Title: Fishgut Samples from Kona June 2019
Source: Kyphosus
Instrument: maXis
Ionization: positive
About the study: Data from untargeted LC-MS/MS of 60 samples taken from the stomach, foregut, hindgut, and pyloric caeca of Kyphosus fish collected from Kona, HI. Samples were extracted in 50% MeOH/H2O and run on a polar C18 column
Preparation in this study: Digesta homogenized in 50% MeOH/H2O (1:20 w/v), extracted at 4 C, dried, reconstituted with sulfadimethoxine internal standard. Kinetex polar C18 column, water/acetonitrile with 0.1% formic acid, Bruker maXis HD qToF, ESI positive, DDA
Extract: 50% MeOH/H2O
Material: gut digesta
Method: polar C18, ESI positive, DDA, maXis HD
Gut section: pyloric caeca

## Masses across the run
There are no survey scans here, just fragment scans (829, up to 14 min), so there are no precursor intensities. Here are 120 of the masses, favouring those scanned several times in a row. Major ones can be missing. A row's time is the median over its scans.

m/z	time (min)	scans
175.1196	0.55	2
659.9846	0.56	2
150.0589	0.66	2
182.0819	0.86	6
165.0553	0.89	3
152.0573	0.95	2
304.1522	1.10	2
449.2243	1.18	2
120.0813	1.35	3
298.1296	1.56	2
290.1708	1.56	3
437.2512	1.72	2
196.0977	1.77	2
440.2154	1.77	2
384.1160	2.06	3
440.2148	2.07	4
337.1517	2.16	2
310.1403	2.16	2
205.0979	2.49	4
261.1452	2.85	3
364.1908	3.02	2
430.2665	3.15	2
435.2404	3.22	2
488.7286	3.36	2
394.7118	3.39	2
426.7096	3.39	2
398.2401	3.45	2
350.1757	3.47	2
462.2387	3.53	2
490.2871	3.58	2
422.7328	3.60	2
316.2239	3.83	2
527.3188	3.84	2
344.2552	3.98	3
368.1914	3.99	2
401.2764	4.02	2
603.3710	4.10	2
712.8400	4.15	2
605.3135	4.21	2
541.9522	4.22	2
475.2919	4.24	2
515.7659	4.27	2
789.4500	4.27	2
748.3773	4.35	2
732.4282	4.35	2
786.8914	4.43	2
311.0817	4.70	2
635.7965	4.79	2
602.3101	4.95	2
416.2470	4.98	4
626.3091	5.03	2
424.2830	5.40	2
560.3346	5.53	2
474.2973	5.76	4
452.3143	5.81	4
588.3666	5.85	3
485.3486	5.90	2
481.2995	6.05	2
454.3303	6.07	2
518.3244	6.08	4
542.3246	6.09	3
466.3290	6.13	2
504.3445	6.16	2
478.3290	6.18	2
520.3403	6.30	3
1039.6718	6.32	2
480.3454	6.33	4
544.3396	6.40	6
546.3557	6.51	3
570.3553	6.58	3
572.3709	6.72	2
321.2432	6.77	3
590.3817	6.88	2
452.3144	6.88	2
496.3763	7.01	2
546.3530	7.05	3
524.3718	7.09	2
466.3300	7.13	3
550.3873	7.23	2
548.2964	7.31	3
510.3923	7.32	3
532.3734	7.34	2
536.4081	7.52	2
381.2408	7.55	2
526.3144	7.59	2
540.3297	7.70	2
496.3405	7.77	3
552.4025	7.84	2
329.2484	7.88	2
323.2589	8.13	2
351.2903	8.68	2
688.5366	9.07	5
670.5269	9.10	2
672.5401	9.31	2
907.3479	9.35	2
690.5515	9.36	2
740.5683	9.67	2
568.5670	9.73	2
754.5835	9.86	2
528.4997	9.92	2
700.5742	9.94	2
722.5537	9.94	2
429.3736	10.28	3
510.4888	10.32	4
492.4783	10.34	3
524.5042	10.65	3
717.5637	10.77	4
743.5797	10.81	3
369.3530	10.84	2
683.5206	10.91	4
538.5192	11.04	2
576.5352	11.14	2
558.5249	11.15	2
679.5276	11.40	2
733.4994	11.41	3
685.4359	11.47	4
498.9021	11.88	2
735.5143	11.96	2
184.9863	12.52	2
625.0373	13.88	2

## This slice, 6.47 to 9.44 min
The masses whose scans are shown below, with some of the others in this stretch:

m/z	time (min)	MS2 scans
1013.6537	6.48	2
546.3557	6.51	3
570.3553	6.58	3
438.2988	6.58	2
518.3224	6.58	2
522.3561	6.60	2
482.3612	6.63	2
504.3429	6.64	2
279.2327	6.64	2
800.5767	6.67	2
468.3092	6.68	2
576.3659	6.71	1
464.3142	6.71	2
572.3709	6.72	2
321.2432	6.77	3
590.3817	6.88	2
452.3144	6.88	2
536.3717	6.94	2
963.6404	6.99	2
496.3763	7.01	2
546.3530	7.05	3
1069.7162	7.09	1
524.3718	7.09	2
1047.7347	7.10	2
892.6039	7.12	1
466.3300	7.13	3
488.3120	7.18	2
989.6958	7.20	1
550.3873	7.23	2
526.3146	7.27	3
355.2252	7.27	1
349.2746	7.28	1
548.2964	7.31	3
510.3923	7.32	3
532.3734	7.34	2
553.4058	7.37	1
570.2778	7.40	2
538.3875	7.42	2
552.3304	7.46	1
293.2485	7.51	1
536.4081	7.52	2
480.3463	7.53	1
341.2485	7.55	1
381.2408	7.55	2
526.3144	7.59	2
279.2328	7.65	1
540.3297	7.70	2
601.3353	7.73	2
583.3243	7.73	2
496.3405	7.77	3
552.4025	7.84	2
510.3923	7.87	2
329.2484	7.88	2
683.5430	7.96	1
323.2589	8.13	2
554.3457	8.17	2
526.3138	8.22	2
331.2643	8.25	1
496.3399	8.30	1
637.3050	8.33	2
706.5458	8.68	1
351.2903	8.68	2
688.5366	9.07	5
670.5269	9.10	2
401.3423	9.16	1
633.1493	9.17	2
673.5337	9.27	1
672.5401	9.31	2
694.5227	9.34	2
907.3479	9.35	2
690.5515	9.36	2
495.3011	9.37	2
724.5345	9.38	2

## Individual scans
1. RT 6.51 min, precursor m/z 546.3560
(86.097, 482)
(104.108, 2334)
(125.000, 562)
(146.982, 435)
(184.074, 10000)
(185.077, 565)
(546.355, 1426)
Likely the lipid LPC 20:3 (C28H52NO7P, [M+H]+). (p = 0.73).
Peaks: m/z 86.097 C5H12N+ | m/z 104.108 C5H14NO+ | m/z 125.000 C2H6O4P+ | m/z 184.074 C5H15NO4P+ | m/z 546.355 precursor

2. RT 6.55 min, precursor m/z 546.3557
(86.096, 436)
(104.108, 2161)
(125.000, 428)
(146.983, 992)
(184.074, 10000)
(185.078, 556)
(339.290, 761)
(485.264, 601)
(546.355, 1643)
Likely the lipid LPC 20:3 (C28H52NO7P, [M+H]+). (p = 0.73).
Peaks: m/z 86.096 C5H12N+ | m/z 104.108 C5H14NO+ | m/z 125.000 C2H6O4P+ | m/z 184.074 C5H15NO4P+ | m/z 339.290 C21H39O3+ | m/z 546.355 precursor

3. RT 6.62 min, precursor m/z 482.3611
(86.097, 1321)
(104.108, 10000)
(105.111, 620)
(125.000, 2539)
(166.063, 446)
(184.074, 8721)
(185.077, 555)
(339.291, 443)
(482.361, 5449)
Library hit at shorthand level: LPC O-16:0 | C24H52NO6P | [M+H]+.
Peaks: m/z 86.097 C5H12N+ | m/z 104.108 C5H14NO+ | m/z 125.000 C2H6O4P+ | m/z 166.063 C5H13NO3P+ | m/z 184.074 C5H15NO4P+ | m/z 482.361 precursor

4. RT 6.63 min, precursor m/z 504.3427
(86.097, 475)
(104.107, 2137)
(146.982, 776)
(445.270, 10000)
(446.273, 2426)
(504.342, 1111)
Elutes with scan 3, and the two masses fit one molecule, C24H52NO6P, as [M+H]+ there and [M+Na]+ here. A weak lead: LPC O-16:0, C24H52NO6P, [M+Na]+. (p = 0.62).
Peaks: m/z 86.097 C5H12N+ | m/z 104.107 C5H14NO+ | m/z 146.982 C2H5NaO4P+ | m/z 445.270 C21H43NaO6P+ (C3H9N lost) | m/z 504.342 precursor

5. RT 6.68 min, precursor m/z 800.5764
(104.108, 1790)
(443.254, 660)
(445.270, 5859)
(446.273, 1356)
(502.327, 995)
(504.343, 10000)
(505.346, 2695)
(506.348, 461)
Best ion formula, uncertain: C44H83NO9P+.

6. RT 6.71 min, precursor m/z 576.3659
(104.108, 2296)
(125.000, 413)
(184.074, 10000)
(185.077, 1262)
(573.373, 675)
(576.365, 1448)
Likely formula C29H54NO8P ([M+H]+, ion C29H55NO8P+). (p = 0.86).
Candidates for C29H54NO8P [M+H]+, with the chance of each: CCCCCc1cc(C)c(CCCCCCCCCCC(=O)OC(CO)COP(=O)([O-])OCC[N+](C)(C)C)o1 (in silico): 0.06 | CCCCCc1cc(C)c(CCCCCCCCCCC(=O)OCC(O)COP(=O)([O-])OCC[N+](C)(C)C)o1 (in silico): 0.05 | something else: 0.89
Peaks: m/z 104.108 C5H14NO+ | m/z 125.000 C2H6O4P+ | m/z 184.074 C5H15NO4P+ | m/z 576.365 precursor

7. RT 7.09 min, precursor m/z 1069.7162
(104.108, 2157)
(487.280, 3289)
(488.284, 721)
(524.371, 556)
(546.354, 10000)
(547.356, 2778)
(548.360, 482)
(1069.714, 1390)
Ion formula C52H108N2NaO14P2+; adduct and structure open. Some main peaks are unassigned, so the spectrum may be mixed.

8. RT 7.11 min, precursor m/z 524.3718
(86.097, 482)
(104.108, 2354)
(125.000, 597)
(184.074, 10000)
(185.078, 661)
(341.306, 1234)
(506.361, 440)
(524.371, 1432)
Level 3: LPC 18:0 | C26H54NO7P | [M+H]+. The spectrum gives chain length, not branching or attachment site.
Peaks: m/z 86.097 C5H12N+ | m/z 104.108 C5H14NO+ | m/z 125.000 C2H6O4P+ | m/z 184.074 C5H15NO4P+ | m/z 341.306 C21H41O3+ | m/z 506.361 C26H53NO6P+ (H2O lost) | m/z 524.371 precursor

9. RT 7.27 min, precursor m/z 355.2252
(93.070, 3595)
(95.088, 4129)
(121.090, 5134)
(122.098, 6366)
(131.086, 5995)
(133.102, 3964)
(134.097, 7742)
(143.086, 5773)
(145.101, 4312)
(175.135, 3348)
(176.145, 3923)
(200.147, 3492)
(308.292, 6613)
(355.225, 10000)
Small ions: 143.086 C11H11+, 134.097 C9H12N+, 133.102 C10H13+, 131.086 C10H11+, 122.098 C8H12N+, 93.070 C7H9+. No confident formula. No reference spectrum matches.

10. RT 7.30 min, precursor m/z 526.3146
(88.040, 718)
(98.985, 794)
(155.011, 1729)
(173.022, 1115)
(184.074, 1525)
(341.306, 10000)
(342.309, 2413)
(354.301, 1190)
C24H48NO9P, [M+H]+: LPS 18:0 or an isomer (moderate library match).
Peaks: m/z 98.985 H4O4P+ | m/z 155.011 C3H8O5P+ | m/z 173.022 C3H10O6P+ | m/z 184.074 C5H15NO4P+ | m/z 341.306 C21H41O3+ | m/z 354.301 C21H40NO3+

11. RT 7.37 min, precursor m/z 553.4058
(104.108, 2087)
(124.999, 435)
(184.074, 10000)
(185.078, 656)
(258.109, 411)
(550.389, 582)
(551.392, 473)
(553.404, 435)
Likely the lipid PC O-20:0 (C28H58NO7P, [M+H]+). What was isolated is the M+1 isotope of that ion. (p = 0.78)

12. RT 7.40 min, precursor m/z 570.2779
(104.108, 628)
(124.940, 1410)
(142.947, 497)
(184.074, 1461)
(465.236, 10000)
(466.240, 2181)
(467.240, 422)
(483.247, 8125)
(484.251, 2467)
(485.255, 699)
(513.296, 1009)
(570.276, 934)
Small ions: 104.108 C5H14NO+. Tentative formulas, best first: C26H46NNaO9P+, score 0.09. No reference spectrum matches.

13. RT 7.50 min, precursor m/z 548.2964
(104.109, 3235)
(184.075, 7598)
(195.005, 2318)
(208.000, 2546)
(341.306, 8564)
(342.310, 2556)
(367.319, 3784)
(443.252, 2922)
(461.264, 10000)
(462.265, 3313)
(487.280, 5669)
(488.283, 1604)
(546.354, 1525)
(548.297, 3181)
This mass peaks at the same time as that of scan 10, and the two masses fit one molecule, C24H48NO9P, as [M+H]+ there and [M+Na]+ here. That would make the ion C24H48NNaO9P+.
Peaks: m/z 208.000 C3H8NNaO6P+ | m/z 341.306 C21H41O3+ | m/z 367.319 C21H44NaO3+ | m/z 487.280 C23H45NaO7P+ (CH3NO2 lost) | m/z 548.297 precursor

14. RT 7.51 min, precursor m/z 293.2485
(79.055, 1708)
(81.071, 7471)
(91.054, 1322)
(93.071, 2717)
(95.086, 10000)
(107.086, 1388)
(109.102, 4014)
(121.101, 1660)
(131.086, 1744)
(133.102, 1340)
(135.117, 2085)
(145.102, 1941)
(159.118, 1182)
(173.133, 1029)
A weak lead: FA 18:3 methyl ester, C19H32O2, [M+H]+. (p = 0.53).
Peaks: m/z 79.055 C6H7+ | m/z 81.071 C6H9+ | m/z 91.054 C7H7+ | m/z 93.071 C7H9+ | m/z 95.086 C7H11+ | m/z 107.086 C8H11+ | m/z 109.102 C8H13+ | m/z 121.101 C9H13+ | m/z 131.086 C10H11+ | m/z 133.102 C10H13+ | m/z 135.117 C10H15+ | m/z 145.102 C11H13+ | m/z 159.118 C12H15+

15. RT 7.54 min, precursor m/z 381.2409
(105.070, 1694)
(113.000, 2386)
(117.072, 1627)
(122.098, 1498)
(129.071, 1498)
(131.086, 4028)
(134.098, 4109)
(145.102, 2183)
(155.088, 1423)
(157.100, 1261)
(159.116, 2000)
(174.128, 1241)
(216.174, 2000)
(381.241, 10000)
Small ions: 174.128 C12H16N+, 145.102 C11H13+, 134.098 C9H12N+, 131.086 C10H11+, 129.071 C10H9+, 122.098 C8H12N+, 105.070 C8H9+. No confident formula. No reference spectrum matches.

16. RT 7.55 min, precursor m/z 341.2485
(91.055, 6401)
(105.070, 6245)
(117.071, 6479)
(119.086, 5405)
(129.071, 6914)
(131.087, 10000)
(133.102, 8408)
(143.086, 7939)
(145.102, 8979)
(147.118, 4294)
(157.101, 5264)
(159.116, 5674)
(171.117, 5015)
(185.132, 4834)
Ion formula C23H33O2+; adduct and structure open. (p = 1.00).
Peaks: m/z 91.055 C7H7+ | m/z 105.070 C8H9+ | m/z 117.071 C9H9+ | m/z 119.086 C9H11+ | m/z 129.071 C10H9+ | m/z 133.102 C10H13+ | m/z 143.086 C11H11+ | m/z 145.102 C11H13+ | m/z 147.118 C11H15+ | m/z 157.101 C12H13+ | m/z 171.117 C13H15+ | m/z 185.132 C14H17+

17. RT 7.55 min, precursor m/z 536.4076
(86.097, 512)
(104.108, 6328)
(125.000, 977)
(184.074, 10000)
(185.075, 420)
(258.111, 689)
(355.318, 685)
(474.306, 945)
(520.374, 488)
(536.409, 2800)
A weak lead: LPC O-20:1, C28H58NO6P, [M+H]+. (p = 0.55).
Peaks: m/z 86.097 C5H12N+ | m/z 104.108 C5H14NO+ | m/z 125.000 C2H6O4P+ | m/z 184.074 C5H15NO4P+ | m/z 258.111 C8H21NO6P+ | m/z 536.409 precursor

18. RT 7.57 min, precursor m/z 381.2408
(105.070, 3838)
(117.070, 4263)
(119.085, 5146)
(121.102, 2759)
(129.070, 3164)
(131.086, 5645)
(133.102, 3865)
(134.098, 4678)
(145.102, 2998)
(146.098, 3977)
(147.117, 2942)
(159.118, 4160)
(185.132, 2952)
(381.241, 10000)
Small ions: 159.118 C12H15+, 147.117 C11H15+, 145.102 C11H13+, 134.098 C9H12N+, 133.102 C10H13+, 131.086 C10H11+, 129.070 C10H9+, 121.102 C9H13+, 117.070 C9H9+, 105.070 C8H9+. No confident formula. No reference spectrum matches.

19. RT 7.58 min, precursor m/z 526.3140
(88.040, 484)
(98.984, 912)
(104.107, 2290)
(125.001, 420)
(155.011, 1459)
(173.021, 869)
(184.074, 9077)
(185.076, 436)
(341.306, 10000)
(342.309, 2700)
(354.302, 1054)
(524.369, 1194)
A weak lead: LPS 18:0, C24H48NO9P, [M+H]+. (p = 0.58).
Peaks: m/z 88.040 C3H6NO2+ | m/z 98.984 H4O4P+ | m/z 104.107 C5H14NO+ | m/z 125.001 C2H6O4P+ | m/z 155.011 C3H8O5P+ | m/z 173.021 C3H10O6P+ | m/z 184.074 C5H15NO4P+ | m/z 341.306 C21H41O3+ | m/z 354.302 C21H40NO3+

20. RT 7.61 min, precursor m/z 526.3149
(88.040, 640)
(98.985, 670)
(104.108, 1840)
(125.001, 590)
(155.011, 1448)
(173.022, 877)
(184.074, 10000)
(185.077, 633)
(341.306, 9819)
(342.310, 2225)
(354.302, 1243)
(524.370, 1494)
A weak lead: LPS 18:0, C24H48NO9P, [M+H]+. (p = 0.58).
Peaks: m/z 88.040 C3H6NO2+ | m/z 98.985 H4O4P+ | m/z 104.108 C5H14NO+ | m/z 125.001 C2H6O4P+ | m/z 155.011 C3H8O5P+ | m/z 173.022 C3H10O6P+ | m/z 184.074 C5H15NO4P+ | m/z 341.306 C21H41O3+ | m/z 354.302 C21H40NO3+

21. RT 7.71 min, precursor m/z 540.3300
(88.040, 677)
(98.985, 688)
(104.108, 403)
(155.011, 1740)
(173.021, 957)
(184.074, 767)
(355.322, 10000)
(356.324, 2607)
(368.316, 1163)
Likely the lipid LPS 19:0 (C25H50NO9P, [M+H]+). (p = 0.90).
Peaks: m/z 88.040 C3H6NO2+ | m/z 98.985 H4O4P+ | m/z 104.108 C5H14NO+ | m/z 155.011 C3H8O5P+ | m/z 173.021 C3H10O6P+ | m/z 184.074 C5H15NO4P+ | m/z 355.322 C22H43O3+ | m/z 368.316 C22H42NO3+

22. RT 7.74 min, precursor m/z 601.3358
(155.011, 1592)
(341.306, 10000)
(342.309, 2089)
Likely the lipid LPI 18:0 (C27H53O12P, [M+H]+). (p = 0.78).
Peaks: m/z 155.011 C3H8O5P+ | m/z 341.306 C21H41O3+

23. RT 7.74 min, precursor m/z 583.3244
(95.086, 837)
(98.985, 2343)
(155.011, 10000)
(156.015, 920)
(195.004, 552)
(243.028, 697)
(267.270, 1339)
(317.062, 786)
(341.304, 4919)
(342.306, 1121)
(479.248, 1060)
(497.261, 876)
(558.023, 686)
Comes out with scan 22, and together they fit one molecule, C27H53O12P, as [M+H]+ there and [M+H-H2O]+ here. Likely the lipid LPI 18:0 (C27H53O12P, [M+H-H2O]+). (p = 0.76).
Peaks: m/z 95.086 C7H11+ | m/z 98.985 H4O4P+ | m/z 155.011 C3H8O5P+ | m/z 243.028 C6H12O8P+ | m/z 267.270 C18H35O+

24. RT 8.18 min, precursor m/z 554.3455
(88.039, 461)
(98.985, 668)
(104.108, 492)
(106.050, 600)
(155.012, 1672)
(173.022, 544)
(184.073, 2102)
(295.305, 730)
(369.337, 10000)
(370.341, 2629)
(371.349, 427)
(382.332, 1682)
Likely the lipid LPS 20:0 (C26H52NO9P, [M+H]+). (p = 0.77).
Peaks: m/z 88.039 C3H6NO2+ | m/z 98.985 H4O4P+ | m/z 104.108 C5H14NO+ | m/z 106.050 C3H8NO3+ | m/z 155.012 C3H8O5P+ | m/z 173.022 C3H10O6P+ | m/z 184.073 C5H15NO4P+ | m/z 369.337 C23H45O3+ | m/z 382.332 C23H44NO3+

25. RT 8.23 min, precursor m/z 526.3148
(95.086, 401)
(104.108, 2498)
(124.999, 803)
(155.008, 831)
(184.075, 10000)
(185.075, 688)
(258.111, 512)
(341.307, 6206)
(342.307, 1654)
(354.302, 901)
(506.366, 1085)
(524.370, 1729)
A weak lead: LPS 18:0, C24H48NO9P, [M+H]+. (p = 0.57).
Peaks: m/z 95.086 C7H11+ | m/z 104.108 C5H14NO+ | m/z 184.075 C5H15NO4P+ | m/z 258.111 C8H21NO6P+ | m/z 341.307 C21H41O3+ | m/z 354.302 C21H40NO3+

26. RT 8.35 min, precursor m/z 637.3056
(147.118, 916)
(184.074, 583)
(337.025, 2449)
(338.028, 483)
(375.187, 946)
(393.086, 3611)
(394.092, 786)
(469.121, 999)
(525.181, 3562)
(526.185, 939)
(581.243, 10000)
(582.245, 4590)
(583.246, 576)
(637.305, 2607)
Best ion formula, uncertain: C33H51O8P2+. (p = 0.58).
Candidates for C33H50O8P2 [M+H]+, with the chance of each: CC(C)(C)c1ccc(OP2(=O)OCC3(CO2)COP(=O)(Oc2ccc(C(C)(C)C)cc2C(C)(C)C)OC3)c(C(C)(C)C)c1: 0.47 | something else: 0.53
Peaks: m/z 147.118 C11H15+ | m/z 337.025 C11H15O8P2+ | m/z 375.187 C18H33O4P2+ | m/z 393.086 C15H23O8P2+ | m/z 469.121 C21H27O8P2+ | m/z 525.181 C25H35O8P2+ | m/z 581.243 C29H43O8P2+ (C4H8 lost) | m/z 637.305 precursor

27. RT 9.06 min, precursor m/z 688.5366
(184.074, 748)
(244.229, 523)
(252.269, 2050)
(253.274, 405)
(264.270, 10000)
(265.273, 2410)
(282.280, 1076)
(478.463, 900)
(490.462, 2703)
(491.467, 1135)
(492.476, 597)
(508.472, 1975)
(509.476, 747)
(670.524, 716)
A weak lead: HexCer 32:1;O3, C38H73NO9, [M+H]+. (p = 0.68).
Peaks: m/z 244.229 C14H30NO2+ | m/z 252.269 C17H34N+ | m/z 264.270 C18H34N+ | m/z 282.280 C18H36NO+ | m/z 478.463 C31H60NO2+ | m/z 490.462 C32H60NO2+ | m/z 508.472 C32H62NO3+ | m/z 670.524 C38H72NO8+ (H2O lost)

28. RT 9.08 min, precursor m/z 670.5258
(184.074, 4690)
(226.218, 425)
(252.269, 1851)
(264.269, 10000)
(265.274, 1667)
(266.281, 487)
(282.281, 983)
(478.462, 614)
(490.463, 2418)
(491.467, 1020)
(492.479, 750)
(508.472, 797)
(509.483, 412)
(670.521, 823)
Elutes with scan 27, and the two masses fit one molecule, C38H73NO9, as [M+H]+ there and [M+H-H2O]+ here. Without that clue: HexCer 18:1;O2/14:1, C38H71NO8, [M+H]+; hexosylceramide by its class-specific fragments.
Peaks: m/z 226.218 C14H28NO+ | m/z 252.269 C17H34N+ | m/z 264.269 C18H34N+ | m/z 282.281 C18H36NO+ | m/z 478.462 C31H60NO2+ | m/z 490.463 C32H60NO2+ | m/z 492.479 C32H62NO2+ | m/z 508.472 C32H62NO3+ | m/z 670.521 precursor

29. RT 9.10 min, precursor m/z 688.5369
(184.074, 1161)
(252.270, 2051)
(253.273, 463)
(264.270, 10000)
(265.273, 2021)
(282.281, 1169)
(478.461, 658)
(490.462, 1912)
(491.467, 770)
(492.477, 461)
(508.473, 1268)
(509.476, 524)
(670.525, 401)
A weak lead: HexCer 32:1;O3, C38H73NO9, [M+H]+. (p = 0.68).
Peaks: m/z 252.270 C17H34N+ | m/z 264.270 C18H34N+ | m/z 282.281 C18H36NO+ | m/z 490.462 C32H60NO2+ | m/z 508.473 C32H62NO3+ | m/z 670.525 C38H72NO8+ (H2O lost)

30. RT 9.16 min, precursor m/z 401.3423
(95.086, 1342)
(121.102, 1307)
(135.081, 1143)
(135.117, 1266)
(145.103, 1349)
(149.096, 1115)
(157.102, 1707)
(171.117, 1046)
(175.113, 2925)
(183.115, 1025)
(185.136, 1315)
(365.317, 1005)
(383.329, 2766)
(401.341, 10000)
Ion formula C27H45O2+; adduct and structure open. (p = 1.00).
Candidates for C27H44O2 [M+H]+, with the chance of each: alfacalcidol, C=C1C(=CC=C2CCCC3(C)C2CCC3C(C)CCCC(C)C)CC(O)CC1O: 0.27 | 7-Oxocholesterol, CC(C)CCCC(C)C1CCC2C3C(=O)C=C4CC(O)CCC4(C)C3CCC12C: 0.14 | CC(C)CCCC(C)C1CCC2C3CCC45OC4C(=O)CCC5(C)C3CCC12C: 0.05 | something else: 0.54
Peaks: m/z 95.086 C7H11+ | m/z 121.102 C9H13+ | m/z 135.081 C9H11O+ | m/z 135.117 C10H15+ | m/z 145.103 C11H13+ | m/z 149.096 C10H13O+ | m/z 157.102 C12H13+ | m/z 171.117 C13H15+ | m/z 175.113 C12H15O+ | m/z 401.341 precursor

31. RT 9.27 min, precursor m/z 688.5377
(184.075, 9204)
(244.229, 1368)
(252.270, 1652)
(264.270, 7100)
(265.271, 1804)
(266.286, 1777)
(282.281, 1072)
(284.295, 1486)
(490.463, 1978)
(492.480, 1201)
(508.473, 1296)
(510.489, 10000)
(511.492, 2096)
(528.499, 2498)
Losses from the precursor: C6H12O6 to 508.473. Tentative formulas, best first: C38H74NO9+, score 0.49. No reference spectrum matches.

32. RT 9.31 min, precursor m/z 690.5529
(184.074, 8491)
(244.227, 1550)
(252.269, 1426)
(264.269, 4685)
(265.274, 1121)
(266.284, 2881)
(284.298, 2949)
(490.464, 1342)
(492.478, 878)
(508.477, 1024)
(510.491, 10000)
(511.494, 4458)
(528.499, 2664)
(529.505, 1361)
Losses from the precursor: C6H10O5 to 528.499, C6H12O6 to 510.491. No confident formula. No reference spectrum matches.

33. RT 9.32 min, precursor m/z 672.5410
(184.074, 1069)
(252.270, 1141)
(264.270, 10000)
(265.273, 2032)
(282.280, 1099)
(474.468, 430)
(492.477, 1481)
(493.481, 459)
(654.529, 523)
The fragments point to hexosylceramide: HexCer 18:1;O2/14:0, C38H73NO8, [M+H]+.
Peaks: m/z 252.270 C17H34N+ | m/z 264.270 C18H34N+ | m/z 282.280 C18H36NO+ | m/z 474.468 C32H60NO+ | m/z 492.477 C32H62NO2+

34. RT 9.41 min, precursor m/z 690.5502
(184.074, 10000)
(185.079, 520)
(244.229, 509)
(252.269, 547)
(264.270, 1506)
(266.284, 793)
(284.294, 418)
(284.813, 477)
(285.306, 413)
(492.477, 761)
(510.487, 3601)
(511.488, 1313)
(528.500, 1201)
Losses from the precursor: C6H10O5 to 528.500, C6H12O6 to 510.487. No confident formula. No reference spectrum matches.

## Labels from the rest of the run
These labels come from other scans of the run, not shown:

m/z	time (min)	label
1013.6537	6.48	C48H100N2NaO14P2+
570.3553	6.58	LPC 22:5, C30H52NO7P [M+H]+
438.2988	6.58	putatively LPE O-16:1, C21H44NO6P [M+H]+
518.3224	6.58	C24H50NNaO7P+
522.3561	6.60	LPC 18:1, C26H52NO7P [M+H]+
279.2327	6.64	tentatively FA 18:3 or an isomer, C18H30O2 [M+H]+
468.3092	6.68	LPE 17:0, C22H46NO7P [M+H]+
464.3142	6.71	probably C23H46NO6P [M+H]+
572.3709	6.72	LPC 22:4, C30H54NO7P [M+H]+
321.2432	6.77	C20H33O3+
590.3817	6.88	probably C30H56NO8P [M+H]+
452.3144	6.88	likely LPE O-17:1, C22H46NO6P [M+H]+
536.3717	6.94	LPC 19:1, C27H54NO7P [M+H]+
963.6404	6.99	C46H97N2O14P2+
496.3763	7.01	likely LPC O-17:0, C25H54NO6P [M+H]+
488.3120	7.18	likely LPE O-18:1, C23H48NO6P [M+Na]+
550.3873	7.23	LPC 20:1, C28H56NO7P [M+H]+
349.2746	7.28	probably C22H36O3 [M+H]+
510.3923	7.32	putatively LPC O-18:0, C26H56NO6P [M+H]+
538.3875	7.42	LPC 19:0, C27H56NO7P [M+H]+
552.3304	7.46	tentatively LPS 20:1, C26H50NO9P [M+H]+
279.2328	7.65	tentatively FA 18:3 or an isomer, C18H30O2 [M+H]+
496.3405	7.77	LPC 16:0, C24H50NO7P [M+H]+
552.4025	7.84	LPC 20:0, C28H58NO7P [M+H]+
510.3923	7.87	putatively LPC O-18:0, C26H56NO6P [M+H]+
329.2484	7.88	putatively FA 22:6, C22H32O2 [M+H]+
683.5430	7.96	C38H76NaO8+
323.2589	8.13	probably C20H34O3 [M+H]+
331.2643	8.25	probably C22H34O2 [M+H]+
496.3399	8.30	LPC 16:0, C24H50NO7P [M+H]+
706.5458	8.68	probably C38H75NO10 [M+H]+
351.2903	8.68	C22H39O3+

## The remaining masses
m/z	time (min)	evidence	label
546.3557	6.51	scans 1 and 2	likely LPC 20:3, C28H52NO7P [M+H]+
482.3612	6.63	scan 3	putatively LPC O-16:0, C24H52NO6P [M+H]+
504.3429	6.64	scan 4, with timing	probably [M+Na]+ of the molecule that gives 482.3612 (putatively LPC O-16:0)
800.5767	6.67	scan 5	tentatively C44H83NO9P+
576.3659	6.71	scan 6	probably C29H54NO8P [M+H]+
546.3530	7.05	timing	probably [M+Na]+ of the molecule that gives 524.3718 (LPC 18:0)
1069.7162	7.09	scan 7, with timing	probably [2M+Na]+ of the molecule that gives 524.3718 (LPC 18:0)
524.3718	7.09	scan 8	LPC 18:0, C26H54NO7P [M+H]+
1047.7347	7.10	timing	probably [2M+H]+ of the molecule that gives 524.3718 (LPC 18:0)
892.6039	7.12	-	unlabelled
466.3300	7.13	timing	probably [M+H]+ of the molecule that gives 488.3120 (likely LPE O-18:1)
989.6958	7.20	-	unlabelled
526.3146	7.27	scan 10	tentatively LPS 18:0 or an isomer, C24H48NO9P [M+H]+
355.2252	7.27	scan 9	unlabelled
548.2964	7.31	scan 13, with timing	probably [M+Na]+ of the molecule that gives 526.3146 (tentatively LPS 18:0 or an isomer)
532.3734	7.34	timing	probably [M+Na]+ of the molecule that gives 510.3923 (putatively LPC O-18:0)
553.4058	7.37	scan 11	perhaps an isotope peak of C28H59NO7P+
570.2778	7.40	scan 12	unlabelled
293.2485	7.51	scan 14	tentatively FA 18:3 methyl ester, C19H32O2 [M+H]+
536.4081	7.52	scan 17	tentatively LPC O-20:1, C28H58NO6P [M+H]+
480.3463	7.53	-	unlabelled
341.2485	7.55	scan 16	C23H33O2+
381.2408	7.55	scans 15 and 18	unlabelled
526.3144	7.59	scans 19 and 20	tentatively LPS 18:0, C24H48NO9P [M+H]+
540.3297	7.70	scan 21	likely LPS 19:0, C25H50NO9P [M+H]+
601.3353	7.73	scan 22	likely LPI 18:0, C27H53O12P [M+H]+
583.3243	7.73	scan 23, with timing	probably [M+H-H2O]+ of the molecule that gives 601.3353 (likely LPI 18:0)
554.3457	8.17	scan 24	likely LPS 20:0, C26H52NO9P [M+H]+
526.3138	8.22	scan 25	tentatively LPS 18:0, C24H48NO9P [M+H]+
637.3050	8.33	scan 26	tentatively C33H51O8P2+
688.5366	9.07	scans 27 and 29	tentatively HexCer 32:1;O3, C38H73NO9 [M+H]+
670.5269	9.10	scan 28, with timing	HexCer 18:1;O2/14:1, C38H71NO8 [M+H]+, though it may just be [M+H-H2O]+ of the molecule that gives 688.5366 (tentatively HexCer 32:1;O3)
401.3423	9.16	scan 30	C27H45O2+
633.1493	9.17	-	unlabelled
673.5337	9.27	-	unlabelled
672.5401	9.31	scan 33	HexCer 18:1;O2/14:0, C38H73NO8 [M+H]+
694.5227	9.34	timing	probably [M+Na]+ of the molecule that gives 672.5401 (HexCer 18:1;O2/14:0)
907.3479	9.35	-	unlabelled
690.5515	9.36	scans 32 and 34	unlabelled
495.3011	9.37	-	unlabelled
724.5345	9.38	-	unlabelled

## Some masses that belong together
- At 6.63 min, 2 masses probably come from one molecule, putatively LPC O-16:0 (C24H52NO6P): 482.3612 [M+H]+ and 504.3429 [M+Na]+.
- At 7.09 min, 4 masses probably come from one molecule, LPC 18:0 (C26H54NO7P): 524.3718 [M+H]+, 546.3530 [M+Na]+, 1047.7347 [2M+H]+ and 1069.7162 [2M+Na]+.
- At 7.18 min, 2 masses probably come from one molecule, likely LPE O-18:1 (C23H48NO6P): 488.3120 [M+Na]+ and 466.3300 [M+H]+.
- At 7.27 min, 2 masses probably come from one molecule, tentatively LPS 18:0 or an isomer (C24H48NO9P): 526.3146 [M+H]+ and 548.2964 [M+Na]+.
- At 7.32 min, 2 masses probably come from one molecule, putatively LPC O-18:0 (C26H56NO6P): 510.3923 [M+H]+ and 532.3734 [M+Na]+.
- At 7.73 min, 2 masses probably come from one molecule, likely LPI 18:0 (C27H53O12P): 601.3353 [M+H]+ and 583.3243 [M+H-H2O]+.
- At 9.31 min, 2 masses probably come from one molecule, HexCer 18:1;O2/14:0 (C38H73NO8): 672.5401 [M+H]+ and 694.5227 [M+Na]+.